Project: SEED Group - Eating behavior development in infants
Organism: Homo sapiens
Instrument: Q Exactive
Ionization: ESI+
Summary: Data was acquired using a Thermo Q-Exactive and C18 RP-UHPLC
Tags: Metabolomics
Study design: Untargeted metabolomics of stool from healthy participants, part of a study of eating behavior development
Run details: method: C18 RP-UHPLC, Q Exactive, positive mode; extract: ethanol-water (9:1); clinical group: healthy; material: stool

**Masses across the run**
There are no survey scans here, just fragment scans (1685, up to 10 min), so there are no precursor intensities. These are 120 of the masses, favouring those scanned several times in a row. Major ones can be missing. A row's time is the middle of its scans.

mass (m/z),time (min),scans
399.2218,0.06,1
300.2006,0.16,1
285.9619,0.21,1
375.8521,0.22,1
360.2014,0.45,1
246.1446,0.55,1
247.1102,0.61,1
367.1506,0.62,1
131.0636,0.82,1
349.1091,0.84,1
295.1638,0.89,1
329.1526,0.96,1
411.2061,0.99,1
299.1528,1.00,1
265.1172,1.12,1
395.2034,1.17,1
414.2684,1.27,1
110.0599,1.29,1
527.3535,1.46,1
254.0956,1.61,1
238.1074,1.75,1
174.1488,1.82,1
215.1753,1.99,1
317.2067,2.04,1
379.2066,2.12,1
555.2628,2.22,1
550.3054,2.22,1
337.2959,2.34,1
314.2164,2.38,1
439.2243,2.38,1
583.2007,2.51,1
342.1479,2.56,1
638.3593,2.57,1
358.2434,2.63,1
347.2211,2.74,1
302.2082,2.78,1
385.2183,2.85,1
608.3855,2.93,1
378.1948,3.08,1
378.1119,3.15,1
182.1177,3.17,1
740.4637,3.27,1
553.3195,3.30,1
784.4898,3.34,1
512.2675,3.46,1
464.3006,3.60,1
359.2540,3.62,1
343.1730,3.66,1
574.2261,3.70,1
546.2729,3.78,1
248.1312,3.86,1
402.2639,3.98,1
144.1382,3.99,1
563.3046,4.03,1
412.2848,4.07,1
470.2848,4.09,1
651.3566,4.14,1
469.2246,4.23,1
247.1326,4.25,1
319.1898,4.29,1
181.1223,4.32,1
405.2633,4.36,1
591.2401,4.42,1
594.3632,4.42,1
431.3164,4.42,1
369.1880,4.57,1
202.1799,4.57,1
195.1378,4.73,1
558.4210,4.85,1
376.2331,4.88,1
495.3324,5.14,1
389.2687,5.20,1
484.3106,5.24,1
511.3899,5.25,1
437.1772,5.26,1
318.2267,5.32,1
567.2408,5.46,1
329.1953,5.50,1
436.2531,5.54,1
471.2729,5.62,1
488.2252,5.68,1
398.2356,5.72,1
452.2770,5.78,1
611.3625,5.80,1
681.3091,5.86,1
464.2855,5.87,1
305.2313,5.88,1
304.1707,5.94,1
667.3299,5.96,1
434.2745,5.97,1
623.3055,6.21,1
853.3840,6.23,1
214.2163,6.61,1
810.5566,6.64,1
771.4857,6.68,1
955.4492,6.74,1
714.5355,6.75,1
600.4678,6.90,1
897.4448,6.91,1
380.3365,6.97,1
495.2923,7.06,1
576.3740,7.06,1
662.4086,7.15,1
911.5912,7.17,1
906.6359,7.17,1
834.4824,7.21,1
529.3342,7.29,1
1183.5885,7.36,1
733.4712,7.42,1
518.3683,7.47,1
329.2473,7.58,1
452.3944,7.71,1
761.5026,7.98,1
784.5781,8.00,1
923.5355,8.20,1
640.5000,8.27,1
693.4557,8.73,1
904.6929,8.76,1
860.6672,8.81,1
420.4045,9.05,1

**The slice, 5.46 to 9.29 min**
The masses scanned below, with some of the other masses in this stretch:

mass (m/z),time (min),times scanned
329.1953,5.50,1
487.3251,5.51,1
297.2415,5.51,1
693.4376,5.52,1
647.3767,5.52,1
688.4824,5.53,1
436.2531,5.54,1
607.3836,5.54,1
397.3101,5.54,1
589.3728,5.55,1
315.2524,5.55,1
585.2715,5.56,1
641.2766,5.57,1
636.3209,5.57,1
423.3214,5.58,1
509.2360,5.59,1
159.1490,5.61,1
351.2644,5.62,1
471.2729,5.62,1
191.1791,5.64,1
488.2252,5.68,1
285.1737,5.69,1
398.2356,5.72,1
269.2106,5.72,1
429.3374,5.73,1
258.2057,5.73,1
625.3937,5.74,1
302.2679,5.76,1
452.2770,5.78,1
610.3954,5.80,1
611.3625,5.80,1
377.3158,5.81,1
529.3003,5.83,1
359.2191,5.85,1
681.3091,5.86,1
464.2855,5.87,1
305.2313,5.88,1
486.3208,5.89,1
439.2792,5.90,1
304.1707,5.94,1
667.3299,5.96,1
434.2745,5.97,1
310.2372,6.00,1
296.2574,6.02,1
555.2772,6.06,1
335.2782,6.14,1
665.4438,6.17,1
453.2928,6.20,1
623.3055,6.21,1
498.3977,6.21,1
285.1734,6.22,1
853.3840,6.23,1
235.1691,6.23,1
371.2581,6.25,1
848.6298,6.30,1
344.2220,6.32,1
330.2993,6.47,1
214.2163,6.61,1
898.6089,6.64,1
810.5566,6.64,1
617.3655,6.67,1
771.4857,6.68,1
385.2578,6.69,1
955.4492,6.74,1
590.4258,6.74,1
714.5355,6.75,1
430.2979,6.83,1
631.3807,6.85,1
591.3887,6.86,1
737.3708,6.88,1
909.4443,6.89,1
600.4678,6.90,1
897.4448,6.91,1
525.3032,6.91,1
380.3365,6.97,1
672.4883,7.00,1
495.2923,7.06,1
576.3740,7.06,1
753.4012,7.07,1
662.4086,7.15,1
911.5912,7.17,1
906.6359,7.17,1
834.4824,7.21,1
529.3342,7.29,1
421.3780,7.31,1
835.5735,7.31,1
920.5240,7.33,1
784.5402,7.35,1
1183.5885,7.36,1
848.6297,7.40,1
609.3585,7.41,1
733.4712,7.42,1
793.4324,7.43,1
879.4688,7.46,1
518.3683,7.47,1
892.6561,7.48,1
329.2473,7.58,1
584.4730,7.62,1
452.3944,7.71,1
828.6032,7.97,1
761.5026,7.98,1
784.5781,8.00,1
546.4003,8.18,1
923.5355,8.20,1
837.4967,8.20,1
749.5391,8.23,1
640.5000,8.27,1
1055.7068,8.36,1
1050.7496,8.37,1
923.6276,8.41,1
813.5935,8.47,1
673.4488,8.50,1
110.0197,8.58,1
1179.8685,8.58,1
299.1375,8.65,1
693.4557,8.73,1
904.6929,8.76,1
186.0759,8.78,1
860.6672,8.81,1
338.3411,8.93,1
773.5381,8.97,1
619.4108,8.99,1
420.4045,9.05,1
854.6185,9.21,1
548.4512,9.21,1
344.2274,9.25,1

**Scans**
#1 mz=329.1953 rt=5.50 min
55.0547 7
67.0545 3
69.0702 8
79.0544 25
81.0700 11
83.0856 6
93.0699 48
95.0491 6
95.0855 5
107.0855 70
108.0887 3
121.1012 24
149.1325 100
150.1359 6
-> C17H29O6+; most likely C17H28O6 as [M+H]+. No structure assigned. (p = 0.87). Likely class: Carboxylic acids and derivatives.
Fragment ions:
  55.0547: C4H7+
  69.0702: C5H9+
  79.0544: C6H7+
  81.0700: C6H9+
  83.0856: C6H11+
  93.0699: C7H9+
  95.0491: C6H7O+
  95.0855: C7H11+
  107.0855: C8H11+
  121.1012: C9H13+
  149.1325: C11H17+

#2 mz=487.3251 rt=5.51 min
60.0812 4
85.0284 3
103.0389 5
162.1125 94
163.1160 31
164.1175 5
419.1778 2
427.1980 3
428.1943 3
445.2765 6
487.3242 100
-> Tentative composition C24H48NaO8+. This ion alone may not settle the call. Much of the strong signal is not assigned to this ion.

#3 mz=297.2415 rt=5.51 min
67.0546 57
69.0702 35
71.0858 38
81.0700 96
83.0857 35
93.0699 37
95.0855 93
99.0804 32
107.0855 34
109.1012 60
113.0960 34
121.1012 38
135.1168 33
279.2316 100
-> [M+H-H2O]+ of FA 18:1;O2, C18H34O4; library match, given at the level the spectrum supports. Only the carbons, unsaturation and extra oxygens of the chain are known. Class: fatty acid.
Fragment ions:
  67.0546: C5H7+
  69.0702: C5H9+
  71.0858: C5H11+
  81.0700: C6H9+
  83.0857: C6H11+
  93.0699: C7H9+
  95.0855: C7H11+
  99.0804: C6H11O+
  107.0855: C8H11+
  109.1012: C8H13+
  113.0960: C7H13O+
  121.1012: C9H13+
  135.1168: C10H15+
  279.2316: C18H31O2+ (H2O lost)

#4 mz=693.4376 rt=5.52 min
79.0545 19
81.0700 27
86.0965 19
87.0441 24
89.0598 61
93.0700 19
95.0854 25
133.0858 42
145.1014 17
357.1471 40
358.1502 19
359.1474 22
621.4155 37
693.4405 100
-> Low-mass fragments fit 145.1014 C11H13+, 95.0854 C7H11+, 93.0700 C7H9+, 89.0598 C4H9O2+, 87.0441 C4H7O2+, 86.0965 C5H12N+, 81.0700 C6H9+, 79.0545 C6H7+. Commonly read as 89.0598 (polyethylene glycol unit), 86.0965 (leucine or isoleucine immonium), though other structures fit. No formula scored well. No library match.

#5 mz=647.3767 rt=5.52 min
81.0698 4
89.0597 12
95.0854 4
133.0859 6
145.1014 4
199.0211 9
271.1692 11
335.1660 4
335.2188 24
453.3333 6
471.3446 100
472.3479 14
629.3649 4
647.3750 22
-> C34H56NaO10+; most likely C34H56O10 as [M+Na]+. No structure assigned. (p = 0.88).
Fragment ions:
  81.0698: C6H9+
  199.0211: C6H8NaO6+
  271.1692: C18H23O2+
  335.2188: C18H32NaO4+
  453.3333: C28H46NaO3+
  471.3446: C28H48NaO4+
  629.3649: C34H54NaO9+ (H2O lost)
  647.3750: precursor

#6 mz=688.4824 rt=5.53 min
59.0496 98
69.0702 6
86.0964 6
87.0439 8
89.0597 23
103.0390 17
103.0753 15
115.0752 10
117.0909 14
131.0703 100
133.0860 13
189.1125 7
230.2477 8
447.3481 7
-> C33H70NO13+; most likely C33H66O13 as [M+NH4]+. No structure assigned. A better scan would help confirm this. (p = 0.83).
Chance of each structure for C33H66O13 [M+NH4]+:
  CC(O)COC(C)COC(C)COC(C)COC(C)COC(C)COC(C)COC(C)COC(C)COC(C)COC(C)C(=O)O (in silico) 0.08
  CC(O)COC(C)COC(C)COC(C)COC(C)COC(C)COC(C)COC(C)COC(C)COC(C)COCCC(=O)O 0.06
  other 0.86
Fragment ions:
  59.0496: C3H7O+
  69.0702: C5H9+
  87.0439: C4H7O2+
  89.0597: C4H9O2+
  103.0390: C4H7O3+
  103.0753: C5H11O2+
  115.0752: C6H11O2+
  117.0909: C6H13O2+
  131.0703: C6H11O3+
  189.1125: C9H17O4+
  230.2477: C14H32NO+

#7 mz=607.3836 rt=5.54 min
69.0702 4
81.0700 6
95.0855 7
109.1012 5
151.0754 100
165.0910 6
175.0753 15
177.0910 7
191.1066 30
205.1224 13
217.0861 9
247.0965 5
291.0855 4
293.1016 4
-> Composition C34H55O9+; not identified further. (p = 0.97). Likely class: Prenol lipids.
Fragment ions:
  69.0702: C5H9+
  81.0700: C6H9+
  95.0855: C7H11+
  109.1012: C8H13+
  151.0754: C9H11O2+
  165.0910: C10H13O2+
  175.0753: C11H11O2+
  177.0910: C11H13O2+
  191.1066: C12H15O2+
  205.1224: C13H17O2+
  217.0861: C13H13O3+
  247.0965: C14H15O4+
  291.0855: C15H15O6+
  293.1016: C15H17O6+

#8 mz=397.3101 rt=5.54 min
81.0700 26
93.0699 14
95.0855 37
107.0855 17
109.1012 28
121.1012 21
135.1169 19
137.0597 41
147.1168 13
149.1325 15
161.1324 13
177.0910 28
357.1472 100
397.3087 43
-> Tentative composition C27H41O2+. A better scan would help confirm this. (p = 0.90).
Fragment ions:
  81.0700: C6H9+
  93.0699: C7H9+
  95.0855: C7H11+
  107.0855: C8H11+
  109.1012: C8H13+
  121.1012: C9H13+
  135.1169: C10H15+
  137.0597: C8H9O2+
  147.1168: C11H15+
  149.1325: C11H17+
  161.1324: C12H17+
  177.0910: C11H13O2+
  397.3087: precursor

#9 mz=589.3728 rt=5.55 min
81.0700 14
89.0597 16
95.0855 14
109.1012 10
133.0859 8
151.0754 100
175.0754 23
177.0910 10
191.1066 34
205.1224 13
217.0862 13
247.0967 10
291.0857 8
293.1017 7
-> Composition C34H53O8+; not identified further. (p = 0.98).
Fragment ions:
  81.0700: C6H9+
  95.0855: C7H11+
  109.1012: C8H13+
  151.0754: C9H11O2+
  175.0754: C11H11O2+
  177.0910: C11H13O2+
  191.1066: C12H15O2+
  205.1224: C13H17O2+
  217.0862: C13H13O3+
  247.0967: C14H15O4+
  291.0857: C15H15O6+
  293.1017: C15H17O6+

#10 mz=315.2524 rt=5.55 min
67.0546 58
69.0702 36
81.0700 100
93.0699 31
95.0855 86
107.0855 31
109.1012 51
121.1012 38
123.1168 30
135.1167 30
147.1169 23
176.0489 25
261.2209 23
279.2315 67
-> Appears at about the same time as scan 3, and together they fit one molecule, C18H34O4, as [M+H-H2O]+ there and [M+H]+ here. Tentatively the lipid FA 18:1;O2 (C18H34O4, [M+H]+). (p = 0.54).
Fragment ions:
  67.0546: C5H7+
  69.0702: C5H9+
  81.0700: C6H9+
  93.0699: C7H9+
  95.0855: C7H11+
  107.0855: C8H11+
  109.1012: C8H13+
  121.1012: C9H13+
  123.1168: C9H15+
  135.1167: C10H15+
  147.1169: C11H15+
  261.2209: C18H29O+ (3 H2O lost)
  279.2315: C18H31O2+ (2 H2O lost)

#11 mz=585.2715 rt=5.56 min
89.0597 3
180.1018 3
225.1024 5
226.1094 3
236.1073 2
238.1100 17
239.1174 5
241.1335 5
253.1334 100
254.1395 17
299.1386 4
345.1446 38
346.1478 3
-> C33H37N4O6+; most likely C33H36N4O6 as [M+H]+. No structure assigned. (p = 0.97). Likely class: Tetrapyrroles and derivatives.
Chance of each structure for C33H36N4O6 [M+H]+:
  C=CC1=C(C)C(=Cc2[nH]c(Cc3[nH]c(C=C4NC(=O)C(C)=C4CCC(=O)O)c(CCC(=O)O)c3C)c(C)c2C=C)NC1=O 0.07
  C=CC1=C(C)C(=O)NC1=Cc1[nH]c(Cc2[nH]c(C=C3NC(=O)C(C)=C3CCC(=O)O)c(CCC(=O)O)c2C)c(C)c1C=C 0.06
  C=CC1=C(C)C(=O)NC1=Cc1[nH]c(Cc2[nH]c(C=C3NC(=O)C(C)=C3CCC(=O)O)c(CCC(=O)O)c2C)c(C=C)c1C 0.05
  other 0.82
Fragment ions:
  225.1024: C14H13N2O+
  238.1100: C15H14N2O+•
  239.1174: C15H15N2O+
  241.1335: C15H17N2O+
  253.1334: C16H17N2O+
  345.1446: C18H21N2O5+

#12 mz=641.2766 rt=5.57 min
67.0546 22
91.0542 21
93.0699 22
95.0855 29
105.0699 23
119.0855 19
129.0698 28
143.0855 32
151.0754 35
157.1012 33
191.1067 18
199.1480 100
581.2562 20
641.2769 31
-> Losses from the precursor: C2H4O2 to 581.2562. Low-mass fragments fit 157.1012 C12H13+, 143.0855 C11H11+, 129.0698 C10H9+, 119.0855 C9H11+, 105.0699 C8H9+, 95.0855 C7H11+, 93.0699 C7H9+, 91.0542 C7H7+, 67.0546 C5H7+. Commonly read as 91.0542 (benzyl or tropylium), though other structures fit. Ranked ion formulas (unconfirmed): C26H45N2O16+, score 0.41; C29H46NaO14+, score 0.10. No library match.

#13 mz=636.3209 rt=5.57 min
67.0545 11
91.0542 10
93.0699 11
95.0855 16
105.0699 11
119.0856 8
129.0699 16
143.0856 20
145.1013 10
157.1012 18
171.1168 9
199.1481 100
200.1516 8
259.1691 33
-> Ranked ion formulas (unconfirmed): C29H50NO14+, score 0.61. If right, neutral C29H46O14, [M+NH4]+. Under C29H50NO14+: assigned product ions: 259.1691 C17H23O2+, 199.1481 C15H19+, 171.1168 C13H15+, 157.1012 C12H13+, 145.1013 C11H13+, 143.0856 C11H11+, 129.0699 C10H9+, 119.0856 C9H11+, 105.0699 C8H9+, 95.0855 C7H11+, 93.0699 C7H9+, 91.0542 C7H7+, 67.0545 C5H7+. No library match.

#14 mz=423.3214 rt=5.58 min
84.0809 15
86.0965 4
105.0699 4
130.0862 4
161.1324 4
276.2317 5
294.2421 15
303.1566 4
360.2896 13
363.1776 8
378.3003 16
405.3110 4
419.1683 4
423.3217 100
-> C24H43N2O4+; most likely C24H42N2O4 as [M+H]+. No structure assigned. (p = 0.80). Likely class: Carboxylic acids and derivatives.
Fragment ions:
  84.0809: C5H10N+
  86.0965: C5H12N+
  105.0699: C8H9+
  130.0862: C6H12NO2+
  161.1324: C12H17+
  276.2317: C18H30NO+
  294.2421: C18H32NO2+
  360.2896: C23H38NO2+ (CH5NO2 lost)
  378.3003: C23H40NO3+ (CH3NO lost)
  405.3110: C24H41N2O3+ (H2O lost)
  423.3217: precursor

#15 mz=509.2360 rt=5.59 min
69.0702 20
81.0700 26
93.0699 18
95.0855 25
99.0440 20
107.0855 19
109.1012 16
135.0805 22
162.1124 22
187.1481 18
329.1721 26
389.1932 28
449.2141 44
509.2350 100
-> Losses from the precursor: C2H4O2 to 449.2141, C6H12O6 to 329.1721. Low-mass fragments fit 162.1124 C7H16NO3+, 135.0805 C9H11O+, 109.1012 C8H13+, 107.0855 C8H11+, 99.0440 C5H7O2+, 95.0855 C7H11+, 93.0699 C7H9+, 81.0700 C6H9+, 69.0702 C5H9+. No formula scored well. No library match.

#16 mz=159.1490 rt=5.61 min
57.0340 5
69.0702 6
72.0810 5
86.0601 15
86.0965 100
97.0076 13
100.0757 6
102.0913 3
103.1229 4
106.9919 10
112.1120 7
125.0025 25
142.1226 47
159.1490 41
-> C8H18N2O, [M+H]+: C3:0 Cadaverine or an isomer (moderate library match). C(CCCCN)NC(=O)CC The isomer putrescine-C4:0 (CCCC(=O)NCCCCN) fits about as well.
Fragment ions:
  57.0340: C3H5O+
  69.0702: C5H9+ (C3H10N2O lost)
  86.0601: C4H8NO+ (C4H11N lost)
  86.0965: C5H12N+ (C3H7NO lost)
  103.1229: C5H15N2+ (C3H4O lost)
  142.1226: C8H16NO+ (NH3 lost)
  159.1490: precursor

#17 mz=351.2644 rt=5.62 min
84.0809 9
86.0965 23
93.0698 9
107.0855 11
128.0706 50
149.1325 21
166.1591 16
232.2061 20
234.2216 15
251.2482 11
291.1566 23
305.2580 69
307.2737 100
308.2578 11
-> Tentative composition C20H35N2O3+. (p = 0.56).
Fragment ions:
  84.0809: C5H10N+
  86.0965: C5H12N+
  93.0698: C7H9+
  107.0855: C8H11+
  128.0706: C6H10NO2+
  149.1325: C11H17+
  166.1591: C11H20N+
  232.2061: C16H26N+
  234.2216: C16H28N+
  251.2482: C16H31N2+
  305.2580: C19H33N2O+ (CH2O2 lost)
  307.2737: C19H35N2O+ (CO2 lost)
  308.2578: C19H34NO2+ (HNCO lost)

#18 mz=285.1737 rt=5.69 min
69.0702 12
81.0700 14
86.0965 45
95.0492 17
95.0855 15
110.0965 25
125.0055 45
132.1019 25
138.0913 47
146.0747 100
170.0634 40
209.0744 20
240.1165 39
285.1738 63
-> Tentatively CN=C(NC)NCCSCc1ccc(CN(C)C)o1 or a related isomer (C13H24N4OS, [M+H]+). (p = 0.52). Likely class: Organonitrogen compounds.
Chance of each structure for C13H24N4OS [M+H]+:
  CN=C(NC)NCCSCc1ccc(CN(C)C)o1 0.40
  CNC(=CN)NCCSCc1ccc(CN(C)C)o1 0.03
  other 0.57
Fragment ions:
  69.0702: C5H9+
  81.0700: C6H9+
  86.0965: C5H12N+
  95.0492: C6H7O+
  95.0855: C7H11+
  110.0965: C7H12N+
  125.0055: C6H5OS+
  138.0913: C8H12NO+
  146.0747: C5H12N3S+
  170.0634: C8H12NOS+
  240.1165: C11H18N3OS+ (C2H7N lost)
  285.1738: precursor

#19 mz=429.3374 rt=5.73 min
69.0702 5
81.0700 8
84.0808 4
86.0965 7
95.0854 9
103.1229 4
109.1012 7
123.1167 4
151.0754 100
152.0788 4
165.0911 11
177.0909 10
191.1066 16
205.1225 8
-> Composition C28H45O3+; not identified further. (p = 0.99). Likely class: Prenol lipids.
Chance of each structure:
  13'-Carboxy-gamma-tocopherol, Cc1c(O)cc2c(c1C)OC(C)(CCCC(C)CCCC(C)CCCC(C)C(=O)O)CC2 as [M+H-H2O]+ 0.14
  CC(C)=CCCC(C)=CCCC(C)=CCCC(C)(O)CCc1cc(O)c(C)c(C)c1O as [M+H]+ 0.05
  CC(C)=CCCC(C)=CCCC(C)=CCCC(C)(O)CCc1c(C)c(O)cc(C)c1O as [M+H]+ 0.04
  other 0.77
Fragment ions:
  69.0702: C5H9+
  81.0700: C6H9+
  95.0854: C7H11+
  109.1012: C8H13+
  151.0754: C9H11O2+
  165.0911: C10H13O2+
  177.0909: C11H13O2+
  191.1066: C12H15O2+
  205.1225: C13H17O2+

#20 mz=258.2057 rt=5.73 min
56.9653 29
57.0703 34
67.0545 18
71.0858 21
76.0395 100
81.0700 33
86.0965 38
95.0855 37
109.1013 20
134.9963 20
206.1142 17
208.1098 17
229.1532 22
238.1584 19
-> Tentatively the lipid FA 12:0 amide of glycine (C14H27NO3, [M+H]+). (p = 0.68).
Fragment ions:
  57.0703: C4H9+
  67.0545: C5H7+
  71.0858: C5H11+
  76.0395: C2H6NO2+
  81.0700: C6H9+
  86.0965: C5H12N+
  95.0855: C7H11+
  109.1013: C8H13+

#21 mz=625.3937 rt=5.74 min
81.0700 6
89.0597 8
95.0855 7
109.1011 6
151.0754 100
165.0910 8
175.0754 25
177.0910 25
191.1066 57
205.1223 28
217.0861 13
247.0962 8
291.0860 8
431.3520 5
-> C34H57O10+; most likely C34H56O10 as [M+H]+. No structure assigned. (p = 0.87).
Fragment ions:
  81.0700: C6H9+
  95.0855: C7H11+
  109.1011: C8H13+
  151.0754: C9H11O2+
  165.0910: C10H13O2+
  175.0754: C11H11O2+
  177.0910: C11H13O2+
  191.1066: C12H15O2+
  205.1223: C13H17O2+
  217.0861: C13H13O3+
  247.0962: C14H15O4+
  291.0860: C15H15O6+
  431.3520: C28H47O3+

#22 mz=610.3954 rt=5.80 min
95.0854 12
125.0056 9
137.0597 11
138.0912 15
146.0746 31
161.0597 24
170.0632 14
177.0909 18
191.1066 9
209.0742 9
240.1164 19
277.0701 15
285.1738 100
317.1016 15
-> Low-mass fragments fit 138.0912 C8H12NO+, 95.0854 C7H11+. No formula scored well. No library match.

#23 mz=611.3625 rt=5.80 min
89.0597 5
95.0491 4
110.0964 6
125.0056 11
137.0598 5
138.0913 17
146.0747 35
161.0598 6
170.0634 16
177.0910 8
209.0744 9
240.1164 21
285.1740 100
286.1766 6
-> Low-mass fragments fit 138.0913 C8H12NO+, 110.0964 C7H12N+, 89.0597 C4H9O2+. No formula scored well. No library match.

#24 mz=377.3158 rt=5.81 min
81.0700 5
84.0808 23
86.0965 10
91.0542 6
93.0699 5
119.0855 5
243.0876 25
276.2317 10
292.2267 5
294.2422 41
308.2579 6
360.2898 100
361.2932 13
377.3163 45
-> Composition C23H41N2O2+; not identified further. (p = 0.99).
Fragment ions:
  81.0700: C6H9+
  84.0808: C5H10N+
  86.0965: C5H12N+
  91.0542: C7H7+
  93.0699: C7H9+
  119.0855: C9H11+
  276.2317: C18H30NO+
  292.2267: C18H30NO2+ (C5H11N lost)
  294.2422: C18H32NO2+ (C5H9N lost)
  308.2579: C19H34NO2+ (C4H7N lost)
  360.2898: C23H38NO2+ (NH3 lost)
  377.3163: precursor

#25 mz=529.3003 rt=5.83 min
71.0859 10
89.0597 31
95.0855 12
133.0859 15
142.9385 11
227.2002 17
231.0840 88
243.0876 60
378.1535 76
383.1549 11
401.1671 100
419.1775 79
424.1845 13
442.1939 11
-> Low-mass fragments fit 95.0855 C7H11+, 89.0597 C4H9O2+, 71.0859 C5H11+. Commonly read as 89.0597 (polyethylene glycol unit), though other structures fit. No formula scored well. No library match.

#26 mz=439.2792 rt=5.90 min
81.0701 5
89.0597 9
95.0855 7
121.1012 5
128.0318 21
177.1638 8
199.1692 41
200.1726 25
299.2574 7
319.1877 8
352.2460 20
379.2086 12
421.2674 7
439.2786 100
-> C21H40N2NaO6+; most likely C21H40N2O6 as [M+Na]+. No structure assigned. (p = 0.93).
Chance of each structure for C21H40N2O6 [M+Na]+:
  CCCCCCCCCCCCCC(O)CC(=O)NCC(=O)NC(CO)C(=O)O (in silico) 0.08
  CC(C)CCCCCCCCCCC(O)CC(=O)NCC(=O)NC(CO)C(=O)O (in silico) 0.05
  other 0.87
Fragment ions:
  81.0701: C6H9+
  95.0855: C7H11+
  121.1012: C9H13+
  128.0318: C3H7NNaO3+
  177.1638: C13H21+
  199.1692: C12H23O2+
  299.2574: C18H35O3+
  352.2460: C18H35NNaO4+ (C3H5NO2 lost)
  379.2086: C19H32NaO6+ (C2H8N2 lost)
  421.2674: C21H38N2NaO5+ (H2O lost)
  439.2786: precursor

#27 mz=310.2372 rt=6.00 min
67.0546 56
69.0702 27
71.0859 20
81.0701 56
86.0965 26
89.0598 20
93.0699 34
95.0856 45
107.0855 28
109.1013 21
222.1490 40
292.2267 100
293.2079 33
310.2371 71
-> Composition C18H32NO3+; not identified further. (p = 0.99).
Fragment ions:
  67.0546: C5H7+
  69.0702: C5H9+
  71.0859: C5H11+
  81.0701: C6H9+
  86.0965: C5H12N+
  93.0699: C7H9+
  95.0856: C7H11+
  107.0855: C8H11+
  109.1013: C8H13+
  222.1490: C13H20NO2+ (C5H12O lost)
  292.2267: C18H30NO2+ (H2O lost)
  310.2371: precursor

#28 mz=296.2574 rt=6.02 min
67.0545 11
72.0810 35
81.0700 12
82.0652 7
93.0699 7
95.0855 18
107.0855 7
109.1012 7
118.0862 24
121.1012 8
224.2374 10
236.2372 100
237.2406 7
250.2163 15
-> Likely the lipid Cer 18:1;O2 (C18H35NO3, [M+H-H2O]+). (p = 0.82).
Fragment ions:
  67.0545: C5H7+
  72.0810: C4H10N+
  81.0700: C6H9+
  82.0652: C5H8N+
  93.0699: C7H9+
  95.0855: C7H11+
  107.0855: C8H11+
  109.1012: C8H13+
  118.0862: C5H12NO2+
  121.1012: C9H13+
  224.2374: C15H30N+ (C3H4O2 lost)
  236.2372: C16H30N+ (C2H4O2 lost)
  250.2163: C16H28NO+ (C2H6O lost)

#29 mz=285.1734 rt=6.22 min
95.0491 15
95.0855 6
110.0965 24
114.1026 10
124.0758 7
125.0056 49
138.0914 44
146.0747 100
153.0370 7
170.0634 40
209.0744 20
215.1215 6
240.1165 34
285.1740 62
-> Tentatively CN=C(NC)NCCSCc1ccc(CN(C)C)o1 or a related isomer (C13H24N4OS, [M+H]+). (p = 0.52). Likely class: Organonitrogen compounds.
Chance of each structure for C13H24N4OS [M+H]+:
  CN=C(NC)NCCSCc1ccc(CN(C)C)o1 0.42
  CNC(=CN)NCCSCc1ccc(CN(C)C)o1 0.03
  other 0.55
Fragment ions:
  95.0491: C6H7O+
  95.0855: C7H11+
  110.0965: C7H12N+
  114.1026: C5H12N3+
  124.0758: C7H10NO+
  125.0056: C6H5OS+
  138.0914: C8H12NO+
  146.0747: C5H12N3S+
  153.0370: C8H9OS+
  170.0634: C8H12NOS+
  215.1215: C10H19N2OS+ (C3H6N2 lost)
  240.1165: C11H18N3OS+ (C2H7N lost)
  285.1740: precursor

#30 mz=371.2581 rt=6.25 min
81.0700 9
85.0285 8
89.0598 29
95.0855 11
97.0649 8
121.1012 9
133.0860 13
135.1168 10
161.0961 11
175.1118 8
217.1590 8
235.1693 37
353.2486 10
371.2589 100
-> Composition C24H35O3+; not identified further. (p = 0.94). Likely class: Steroids and steroid derivatives. May be an in-source fragment.
Fragment ions:
  81.0700: C6H9+
  85.0285: C4H5O2+
  95.0855: C7H11+
  97.0649: C6H9O+
  121.1012: C9H13+
  135.1168: C10H15+
  161.0961: C11H13O+
  175.1118: C12H15O+
  217.1590: C15H21O+
  235.1693: C15H23O2+
  353.2486: C24H33O2+ (H2O lost)
  371.2589: precursor

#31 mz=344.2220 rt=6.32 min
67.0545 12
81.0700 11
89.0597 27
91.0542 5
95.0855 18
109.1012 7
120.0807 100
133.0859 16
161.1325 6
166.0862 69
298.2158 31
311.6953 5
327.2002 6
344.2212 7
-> C21H30NO3+; most likely C21H29NO3 as [M+H]+. No structure assigned. (p = 0.92). Likely class: Carboxylic acids and derivatives.
Fragment ions:
  67.0545: C5H7+
  81.0700: C6H9+
  91.0542: C7H7+
  95.0855: C7H11+
  109.1012: C8H13+
  120.0807: C8H10N+
  161.1325: C12H17+
  166.0862: C9H12NO2+
  298.2158: C20H28NO+ (CH2O2 lost)
  344.2212: precursor

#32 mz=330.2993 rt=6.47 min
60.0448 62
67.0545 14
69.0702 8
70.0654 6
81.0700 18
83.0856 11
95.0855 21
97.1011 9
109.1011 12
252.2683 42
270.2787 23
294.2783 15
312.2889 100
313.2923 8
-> C19H40NO3+; most likely C19H39NO3 as [M+H]+. No structure assigned. (p = 0.99). Likely class: Sphingolipids.
Fragment ions:
  60.0448: C2H6NO+
  67.0545: C5H7+
  69.0702: C5H9+
  70.0654: C4H8N+
  81.0700: C6H9+
  83.0856: C6H11+
  95.0855: C7H11+
  97.1011: C7H13+
  109.1011: C8H13+
  252.2683: C17H34N+ (C2H6O3 lost)
  270.2787: C17H36NO+ (C2H4O2 lost)
  294.2783: C19H36NO+ (2 H2O lost)
  312.2889: C19H38NO2+ (H2O lost)

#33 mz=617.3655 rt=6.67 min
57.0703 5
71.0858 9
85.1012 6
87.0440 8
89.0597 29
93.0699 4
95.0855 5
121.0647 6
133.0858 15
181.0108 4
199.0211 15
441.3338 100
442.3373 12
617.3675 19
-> C33H54NaO9+; most likely C33H54O9 as [M+Na]+. No structure assigned. (p = 0.98).
Fragment ions:
  57.0703: C4H9+
  71.0858: C5H11+
  85.1012: C6H13+
  87.0440: C4H7O2+
  93.0699: C7H9+
  95.0855: C7H11+
  121.0647: C8H9O+
  199.0211: C6H8NaO6+
  441.3338: C27H46NaO3+
  617.3675: precursor

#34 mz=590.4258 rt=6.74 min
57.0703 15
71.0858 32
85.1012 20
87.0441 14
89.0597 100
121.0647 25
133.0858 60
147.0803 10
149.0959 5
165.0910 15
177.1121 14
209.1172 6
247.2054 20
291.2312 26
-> Tentatively CCCCCCCCCc1ccc(OCCOCCOCCOCCOCCOCCOCCOCCO)cc1 or a related isomer (C31H56O9, [M+NH4]+). (p = 0.52). Likely class: Phenol ethers.
Chance of each structure for C31H56O9 [M+NH4]+:
  CCCCCCCCCc1ccc(OCCOCCOCCOCCOCCOCCOCCOCCO)cc1 0.30
  CCCCCCC(C)(C)c1ccc(OCCOCCOCCOCCOCCOCCOCCOCCO)cc1 0.20
  other 0.50
Fragment ions:
  57.0703: C4H9+
  71.0858: C5H11+
  85.1012: C6H13+
  87.0441: C4H7O2+
  121.0647: C8H9O+
  147.0803: C10H11O+
  149.0959: C10H13O+
  165.0910: C10H13O2+
  209.1172: C12H17O3+
  247.2054: C17H27O+
  291.2312: C19H31O2+

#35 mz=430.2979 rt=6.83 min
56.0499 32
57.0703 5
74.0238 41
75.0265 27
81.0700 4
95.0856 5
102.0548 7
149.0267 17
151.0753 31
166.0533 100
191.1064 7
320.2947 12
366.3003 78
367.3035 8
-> C23H44NO4S+; most likely C23H43NO4S as [M+H]+. No structure assigned. (p = 0.96). Likely class: Carboxylic acids and derivatives.
Fragment ions:
  56.0499: C3H6N+
  57.0703: C4H9+
  74.0238: C2H4NO2+
  75.0265: C3H7S+
  81.0700: C6H9+
  95.0856: C7H11+
  102.0548: C4H8NO2+
  149.0267: C5H9O3S+
  151.0753: C9H11O2+
  166.0533: C5H12NO3S+
  191.1064: C12H15O2+
  320.2947: C21H38NO+
  366.3003: C22H40NO3+ (CH4OS lost)

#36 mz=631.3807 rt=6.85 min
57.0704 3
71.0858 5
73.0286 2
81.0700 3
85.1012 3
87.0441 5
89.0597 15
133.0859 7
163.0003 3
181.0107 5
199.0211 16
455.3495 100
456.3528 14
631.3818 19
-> C34H56NaO9+; most likely C34H56O9 as [M+Na]+. No structure assigned. (p = 0.96).
Fragment ions:
  71.0858: C5H11+
  87.0441: C4H7O2+
  181.0107: C6H6NaO5+
  199.0211: C6H8NaO6+
  455.3495: C28H48NaO3+
  631.3818: precursor

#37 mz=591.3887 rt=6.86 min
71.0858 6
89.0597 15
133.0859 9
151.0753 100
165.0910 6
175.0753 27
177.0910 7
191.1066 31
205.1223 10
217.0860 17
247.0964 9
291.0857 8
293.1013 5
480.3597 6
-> Composition C34H55O8+; not identified further. (p = 0.95). Likely class: Prenol lipids.
Fragment ions:
  71.0858: C5H11+
  151.0753: C9H11O2+
  165.0910: C10H13O2+
  175.0753: C11H11O2+
  177.0910: C11H13O2+
  191.1066: C12H15O2+
  205.1223: C13H17O2+
  217.0860: C13H13O3+
  247.0964: C14H15O4+
  291.0857: C15H15O6+
  293.1013: C15H17O6+

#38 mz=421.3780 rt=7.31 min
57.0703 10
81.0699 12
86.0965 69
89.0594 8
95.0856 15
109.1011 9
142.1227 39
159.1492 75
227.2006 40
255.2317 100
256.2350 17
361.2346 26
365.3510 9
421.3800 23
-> C26H49N2O2+; most likely C26H48N2O2 as [M+H]+. No structure assigned. A better scan would help confirm this. (p = 0.84).
Fragment ions:
  57.0703: C4H9+
  81.0699: C6H9+
  86.0965: C5H12N+
  95.0856: C7H11+
  109.1011: C8H13+
  142.1227: C8H16NO+
  159.1492: C8H19N2O+
  227.2006: C14H27O2+
  255.2317: C16H31O2+
  365.3510: C23H45N2O+ (C3H4O lost)
  421.3800: precursor

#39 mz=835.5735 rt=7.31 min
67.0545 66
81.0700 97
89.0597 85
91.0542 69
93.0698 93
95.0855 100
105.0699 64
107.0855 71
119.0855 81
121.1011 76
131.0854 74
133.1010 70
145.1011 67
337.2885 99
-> Low-mass fragments fit 145.1011 C11H13+, 131.0854 C10H11+, 121.1011 C9H13+, 119.0855 C9H11+, 107.0855 C8H11+, 105.0699 C8H9+, 95.0855 C7H11+, 93.0698 C7H9+, 91.0542 C7H7+, 89.0597 C4H9O2+, 81.0700 C6H9+, 67.0545 C5H7+. Commonly read as 91.0542 (benzyl or tropylium), 89.0597 (polyethylene glycol unit), though other structures fit. No formula scored well. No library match.

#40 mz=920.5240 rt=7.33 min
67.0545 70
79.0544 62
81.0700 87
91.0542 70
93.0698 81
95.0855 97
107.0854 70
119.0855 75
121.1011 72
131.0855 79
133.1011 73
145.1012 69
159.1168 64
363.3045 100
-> Tentative composition C45H78NO18+. (p = 0.56).
Fragment ions:
  67.0545: C5H7+
  79.0544: C6H7+
  81.0700: C6H9+
  91.0542: C7H7+
  93.0698: C7H9+
  95.0855: C7H11+
  107.0854: C8H11+
  119.0855: C9H11+
  121.1011: C9H13+
  131.0855: C10H11+
  145.1012: C11H13+
  159.1168: C12H15+
  363.3045: C27H39+

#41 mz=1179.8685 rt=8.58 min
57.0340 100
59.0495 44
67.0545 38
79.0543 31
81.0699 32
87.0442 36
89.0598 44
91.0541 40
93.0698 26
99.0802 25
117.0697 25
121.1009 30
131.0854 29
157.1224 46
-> Low-mass fragments fit 157.1224 C9H17O2+, 131.0854 C10H11+, 121.1009 C9H13+, 117.0697 C9H9+, 99.0802 C6H11O+, 93.0698 C7H9+, 91.0541 C7H7+, 89.0598 C4H9O2+, 87.0442 C4H7O2+, 81.0699 C6H9+, 79.0543 C6H7+, 67.0545 C5H7+, 59.0495 C3H7O+, 57.0340 C3H5O+. Commonly read as 91.0541 (benzyl or tropylium), 89.0598 (polyethylene glycol unit), though other structures fit. No formula scored well. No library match.

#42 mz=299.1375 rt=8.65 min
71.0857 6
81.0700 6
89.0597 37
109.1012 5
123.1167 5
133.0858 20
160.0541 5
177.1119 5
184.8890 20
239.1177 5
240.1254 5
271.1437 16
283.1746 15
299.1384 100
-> Tentative composition C17H19N2O3+. (p = 0.82).
Fragment ions:
  71.0857: C5H11+
  81.0700: C6H9+
  109.1012: C8H13+
  123.1167: C9H15+
  239.1177: C15H15N2O+ (C2H4O2 lost)
  240.1254: C15H16N2O+•
  271.1437: C16H19N2O2+ (CO lost)
  299.1384: precursor

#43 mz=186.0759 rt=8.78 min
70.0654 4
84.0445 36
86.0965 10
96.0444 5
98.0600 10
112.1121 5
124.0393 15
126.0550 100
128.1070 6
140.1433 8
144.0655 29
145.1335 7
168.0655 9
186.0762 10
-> Composition C8H12NO4+; not identified further. (p = 1.00).
Chance of each structure:
  CC(=O)NC1C2OCC(O2)C(O)C1O as [M+H-H2O]+ 0.06
  N-acetylglucosamine, CC(=O)NC1C(O)OC(CO)C(O)C1O as [M+H-2H2O]+ 0.05
  CC(=O)NC1=CC(O)C(CO)OC1O as [M+H-H2O]+ 0.03
  other 0.86
Fragment ions:
  84.0445: C4H6NO+
  86.0965: C5H12N+ (C3O4 lost)
  96.0444: C5H6NO+ (C3H6O3 lost)
  98.0600: C5H8NO+ (C3H4O3 lost)
  124.0393: C6H6NO2+ (C2H6O2 lost)
  126.0550: C6H8NO2+ (C2H4O2 lost)
  144.0655: C6H10NO3+ (C2H2O lost)
  168.0655: C8H10NO3+ (H2O lost)
  186.0762: precursor

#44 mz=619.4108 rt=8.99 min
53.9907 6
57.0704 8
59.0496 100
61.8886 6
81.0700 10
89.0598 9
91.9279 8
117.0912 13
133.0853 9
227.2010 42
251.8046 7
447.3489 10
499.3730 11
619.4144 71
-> Low-mass fragments fit 117.0912 C6H13O2+, 89.0598 C4H9O2+, 81.0700 C6H9+, 59.0496 C3H7O+, 57.0704 C4H9+. No formula scored well. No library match.

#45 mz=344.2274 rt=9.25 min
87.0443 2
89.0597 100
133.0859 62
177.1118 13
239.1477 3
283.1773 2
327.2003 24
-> [M+NH4]+ of C14H30O8: heptaethylene glycol, OCCOCCOCCOCCOCCOCCOCCO. (p = 0.96). Likely class: Organooxygen compounds.
Chance of each structure for C14H30O8 [M+NH4]+:
  heptaethylene glycol, OCCOCCOCCOCCOCCOCCOCCO 0.96
  other 0.04
Fragment ions:
  89.0597: C4H9O2+
  177.1118: C8H17O4+
  327.2003: C14H31O8+ (NH3 lost)

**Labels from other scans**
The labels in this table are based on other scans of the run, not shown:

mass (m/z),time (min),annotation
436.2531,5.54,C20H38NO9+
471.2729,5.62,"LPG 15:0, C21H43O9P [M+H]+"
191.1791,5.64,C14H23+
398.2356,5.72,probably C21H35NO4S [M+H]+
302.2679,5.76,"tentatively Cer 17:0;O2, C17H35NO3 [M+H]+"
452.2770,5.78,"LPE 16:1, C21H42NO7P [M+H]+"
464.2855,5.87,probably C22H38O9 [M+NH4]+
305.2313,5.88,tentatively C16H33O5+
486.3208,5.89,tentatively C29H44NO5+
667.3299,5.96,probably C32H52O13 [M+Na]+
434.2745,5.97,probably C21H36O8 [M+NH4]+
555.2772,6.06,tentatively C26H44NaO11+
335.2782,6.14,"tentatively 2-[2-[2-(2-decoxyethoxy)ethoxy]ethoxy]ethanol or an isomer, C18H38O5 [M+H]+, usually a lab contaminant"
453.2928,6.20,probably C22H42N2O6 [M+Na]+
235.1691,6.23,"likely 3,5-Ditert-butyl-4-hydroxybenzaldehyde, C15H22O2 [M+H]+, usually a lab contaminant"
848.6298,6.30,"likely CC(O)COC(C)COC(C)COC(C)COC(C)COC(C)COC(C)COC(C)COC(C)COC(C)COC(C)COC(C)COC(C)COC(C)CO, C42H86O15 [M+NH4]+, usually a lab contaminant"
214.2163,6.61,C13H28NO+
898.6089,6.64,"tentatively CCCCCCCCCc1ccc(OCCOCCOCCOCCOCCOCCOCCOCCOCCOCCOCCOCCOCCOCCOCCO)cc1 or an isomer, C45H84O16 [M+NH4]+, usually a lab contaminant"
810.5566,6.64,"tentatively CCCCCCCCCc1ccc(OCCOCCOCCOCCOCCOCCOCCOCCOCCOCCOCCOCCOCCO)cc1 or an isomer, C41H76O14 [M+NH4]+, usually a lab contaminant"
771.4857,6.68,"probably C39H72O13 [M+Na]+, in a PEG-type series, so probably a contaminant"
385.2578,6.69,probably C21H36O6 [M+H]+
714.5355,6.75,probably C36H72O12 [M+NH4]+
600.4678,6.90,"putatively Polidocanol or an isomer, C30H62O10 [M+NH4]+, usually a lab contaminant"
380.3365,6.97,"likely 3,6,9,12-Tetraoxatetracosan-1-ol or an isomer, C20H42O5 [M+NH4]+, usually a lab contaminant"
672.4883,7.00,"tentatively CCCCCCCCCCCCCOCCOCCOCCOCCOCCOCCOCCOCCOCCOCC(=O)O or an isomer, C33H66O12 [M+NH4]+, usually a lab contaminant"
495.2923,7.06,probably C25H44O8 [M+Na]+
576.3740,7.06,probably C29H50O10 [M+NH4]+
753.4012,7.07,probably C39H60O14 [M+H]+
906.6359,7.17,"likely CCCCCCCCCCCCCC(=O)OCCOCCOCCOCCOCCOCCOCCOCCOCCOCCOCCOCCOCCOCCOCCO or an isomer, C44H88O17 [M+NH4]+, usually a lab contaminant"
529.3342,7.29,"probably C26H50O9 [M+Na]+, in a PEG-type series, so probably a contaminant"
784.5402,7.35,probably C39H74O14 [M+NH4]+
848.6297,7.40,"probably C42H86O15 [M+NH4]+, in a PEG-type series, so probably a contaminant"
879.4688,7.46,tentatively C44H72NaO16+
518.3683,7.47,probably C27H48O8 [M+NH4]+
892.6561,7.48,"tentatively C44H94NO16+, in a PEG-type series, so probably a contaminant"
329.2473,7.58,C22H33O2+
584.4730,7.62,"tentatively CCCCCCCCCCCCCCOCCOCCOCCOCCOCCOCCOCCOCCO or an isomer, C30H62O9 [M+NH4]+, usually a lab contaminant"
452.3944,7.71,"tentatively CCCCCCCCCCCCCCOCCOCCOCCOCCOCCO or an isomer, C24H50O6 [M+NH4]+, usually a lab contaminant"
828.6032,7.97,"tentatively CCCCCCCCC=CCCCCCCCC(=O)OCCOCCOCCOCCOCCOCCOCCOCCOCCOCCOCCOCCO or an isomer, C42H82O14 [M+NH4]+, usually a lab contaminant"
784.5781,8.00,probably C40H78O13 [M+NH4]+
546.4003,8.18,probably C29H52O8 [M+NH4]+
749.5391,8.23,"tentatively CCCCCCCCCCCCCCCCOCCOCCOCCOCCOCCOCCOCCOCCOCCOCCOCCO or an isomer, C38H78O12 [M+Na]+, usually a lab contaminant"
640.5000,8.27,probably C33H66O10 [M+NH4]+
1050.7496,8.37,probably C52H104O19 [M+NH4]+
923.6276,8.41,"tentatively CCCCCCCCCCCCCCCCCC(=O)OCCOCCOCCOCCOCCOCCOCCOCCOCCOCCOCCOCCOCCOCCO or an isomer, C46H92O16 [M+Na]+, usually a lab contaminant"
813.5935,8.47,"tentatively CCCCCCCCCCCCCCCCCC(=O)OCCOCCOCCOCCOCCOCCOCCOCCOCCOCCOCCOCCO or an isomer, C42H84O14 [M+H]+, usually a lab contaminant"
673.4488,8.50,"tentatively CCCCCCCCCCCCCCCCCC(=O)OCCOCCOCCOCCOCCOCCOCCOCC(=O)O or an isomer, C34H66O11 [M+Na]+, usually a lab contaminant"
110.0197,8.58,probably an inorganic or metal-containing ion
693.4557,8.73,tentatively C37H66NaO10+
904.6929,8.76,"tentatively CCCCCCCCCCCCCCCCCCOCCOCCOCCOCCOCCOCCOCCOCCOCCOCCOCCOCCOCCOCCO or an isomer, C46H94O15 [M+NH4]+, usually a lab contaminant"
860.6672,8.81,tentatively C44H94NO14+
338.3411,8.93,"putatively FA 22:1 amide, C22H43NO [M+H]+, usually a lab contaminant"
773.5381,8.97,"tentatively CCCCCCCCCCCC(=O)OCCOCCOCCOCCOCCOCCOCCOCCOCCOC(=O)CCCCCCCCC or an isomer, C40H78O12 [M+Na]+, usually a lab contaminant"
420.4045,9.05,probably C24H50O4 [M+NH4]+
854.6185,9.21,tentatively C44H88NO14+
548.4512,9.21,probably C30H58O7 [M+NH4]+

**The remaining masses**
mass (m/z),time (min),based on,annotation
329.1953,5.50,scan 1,probably C17H28O6 [M+H]+
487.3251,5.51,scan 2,tentatively C24H48NaO8+ (the spectrum may be mixed)
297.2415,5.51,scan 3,"putatively FA 18:1;O2, C18H34O4 [M+H-H2O]+"
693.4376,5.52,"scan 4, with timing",probably [M+Na]+ of the molecule that gives 688.4824 (C33H66O13)
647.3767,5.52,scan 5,probably C34H56O10 [M+Na]+
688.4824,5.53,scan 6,probably C33H66O13 [M+NH4]+
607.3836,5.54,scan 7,C34H55O9+
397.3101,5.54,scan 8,tentatively C27H41O2+
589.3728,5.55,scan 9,C34H53O8+
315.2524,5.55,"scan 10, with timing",probably [M+H]+ of the molecule that gives 297.2415 (putatively FA 18:1;O2)
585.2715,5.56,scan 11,probably C33H36N4O6 [M+H]+
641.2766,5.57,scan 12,unassigned
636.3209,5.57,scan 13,unassigned
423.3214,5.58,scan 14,probably C24H42N2O4 [M+H]+
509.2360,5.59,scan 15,unassigned
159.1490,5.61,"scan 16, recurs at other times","tentatively C3:0 Cadaverine or an isomer, C8H18N2O [M+H]+ (perhaps background, or a peak's tail)"
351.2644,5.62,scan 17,tentatively C20H35N2O3+
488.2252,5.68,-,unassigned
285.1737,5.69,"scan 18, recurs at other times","tentatively CN=C(NC)NCCSCc1ccc(CN(C)C)o1 or an isomer, C13H24N4OS [M+H]+ (perhaps background, or a peak's tail)"
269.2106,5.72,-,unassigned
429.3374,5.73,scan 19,C28H45O3+
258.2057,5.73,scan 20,"tentatively FA 12:0 amide of glycine, C14H27NO3 [M+H]+"
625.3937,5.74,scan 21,probably C34H56O10 [M+H]+
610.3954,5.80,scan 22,unassigned
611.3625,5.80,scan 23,unassigned
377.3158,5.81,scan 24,C23H41N2O2+
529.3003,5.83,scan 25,unassigned
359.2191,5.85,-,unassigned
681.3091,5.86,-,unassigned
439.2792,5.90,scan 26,probably C21H40N2O6 [M+Na]+
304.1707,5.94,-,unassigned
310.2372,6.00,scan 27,C18H32NO3+
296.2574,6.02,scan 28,"likely Cer 18:1;O2, C18H35NO3 [M+H-H2O]+"
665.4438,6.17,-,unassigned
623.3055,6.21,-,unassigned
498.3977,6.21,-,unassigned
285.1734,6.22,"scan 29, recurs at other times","tentatively CN=C(NC)NCCSCc1ccc(CN(C)C)o1 or an isomer, C13H24N4OS [M+H]+ (perhaps background, or a peak's tail)"
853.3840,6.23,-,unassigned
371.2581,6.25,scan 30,C24H35O3+
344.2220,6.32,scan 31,probably C21H29NO3 [M+H]+
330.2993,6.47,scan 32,probably C19H39NO3 [M+H]+
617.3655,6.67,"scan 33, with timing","probably C33H54O9 [M+Na]+, though it may just be [M+2Na-H]+ of the molecule that gives 590.4258 (tentatively CCCCCCCCCc1ccc(OCCOCCOCCOCCOCCOCCOCCOCCO)cc1 or an isomer), usually a lab contaminant"
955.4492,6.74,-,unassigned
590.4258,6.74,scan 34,"tentatively CCCCCCCCCc1ccc(OCCOCCOCCOCCOCCOCCOCCOCCO)cc1 or an isomer, C31H56O9 [M+NH4]+, usually a lab contaminant"
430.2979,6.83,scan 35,probably C23H43NO4S [M+H]+
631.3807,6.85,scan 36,probably C34H56O9 [M+Na]+
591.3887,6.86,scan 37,C34H55O8+
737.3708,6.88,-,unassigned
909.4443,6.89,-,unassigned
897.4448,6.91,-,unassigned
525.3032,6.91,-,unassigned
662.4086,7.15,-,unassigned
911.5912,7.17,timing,"probably [M+Na]+ of the molecule that gives 906.6359 (C44H88O17), usually a lab contaminant"
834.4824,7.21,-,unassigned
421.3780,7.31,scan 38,probably C26H48N2O2 [M+H]+
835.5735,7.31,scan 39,unassigned
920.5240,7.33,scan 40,tentatively C45H78NO18+
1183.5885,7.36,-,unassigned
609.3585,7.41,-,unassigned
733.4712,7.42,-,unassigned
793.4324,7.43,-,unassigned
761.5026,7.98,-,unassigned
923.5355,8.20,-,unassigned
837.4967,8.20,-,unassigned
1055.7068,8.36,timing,probably [M+Na]+ of the molecule that gives 1050.7496 (C52H104O19)
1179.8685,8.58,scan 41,unassigned
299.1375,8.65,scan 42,tentatively C17H19N2O3+
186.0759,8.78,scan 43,C8H12NO4+
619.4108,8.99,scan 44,unassigned
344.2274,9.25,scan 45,"heptaethylene glycol, C14H30O8 [M+NH4]+, usually a lab contaminant"

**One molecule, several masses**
- At 5.51 min, 2 masses probably come from one molecule, putatively FA 18:1;O2 (C18H34O4): 297.2415 [M+H-H2O]+ and 315.2524 [M+H]+.
- At 5.53 min, 2 masses probably come from one molecule, C33H66O13: 688.4824 [M+NH4]+ and 693.4376 [M+Na]+.
- At 7.17 min, 2 masses probably come from one molecule, likely CCCCCCCCCCCCCC(=O)OCCOCCOCCOCCOCCOCCOCCOCCOCCOCCOCCOCCOCCOCCOCCO or an isomer (C44H88O17), usually a lab contaminant: 906.6359 [M+NH4]+ and 911.5912 [M+Na]+.
- At 8.37 min, 2 masses probably come from one molecule, C52H104O19: 1050.7496 [M+NH4]+ and 1055.7068 [M+Na]+.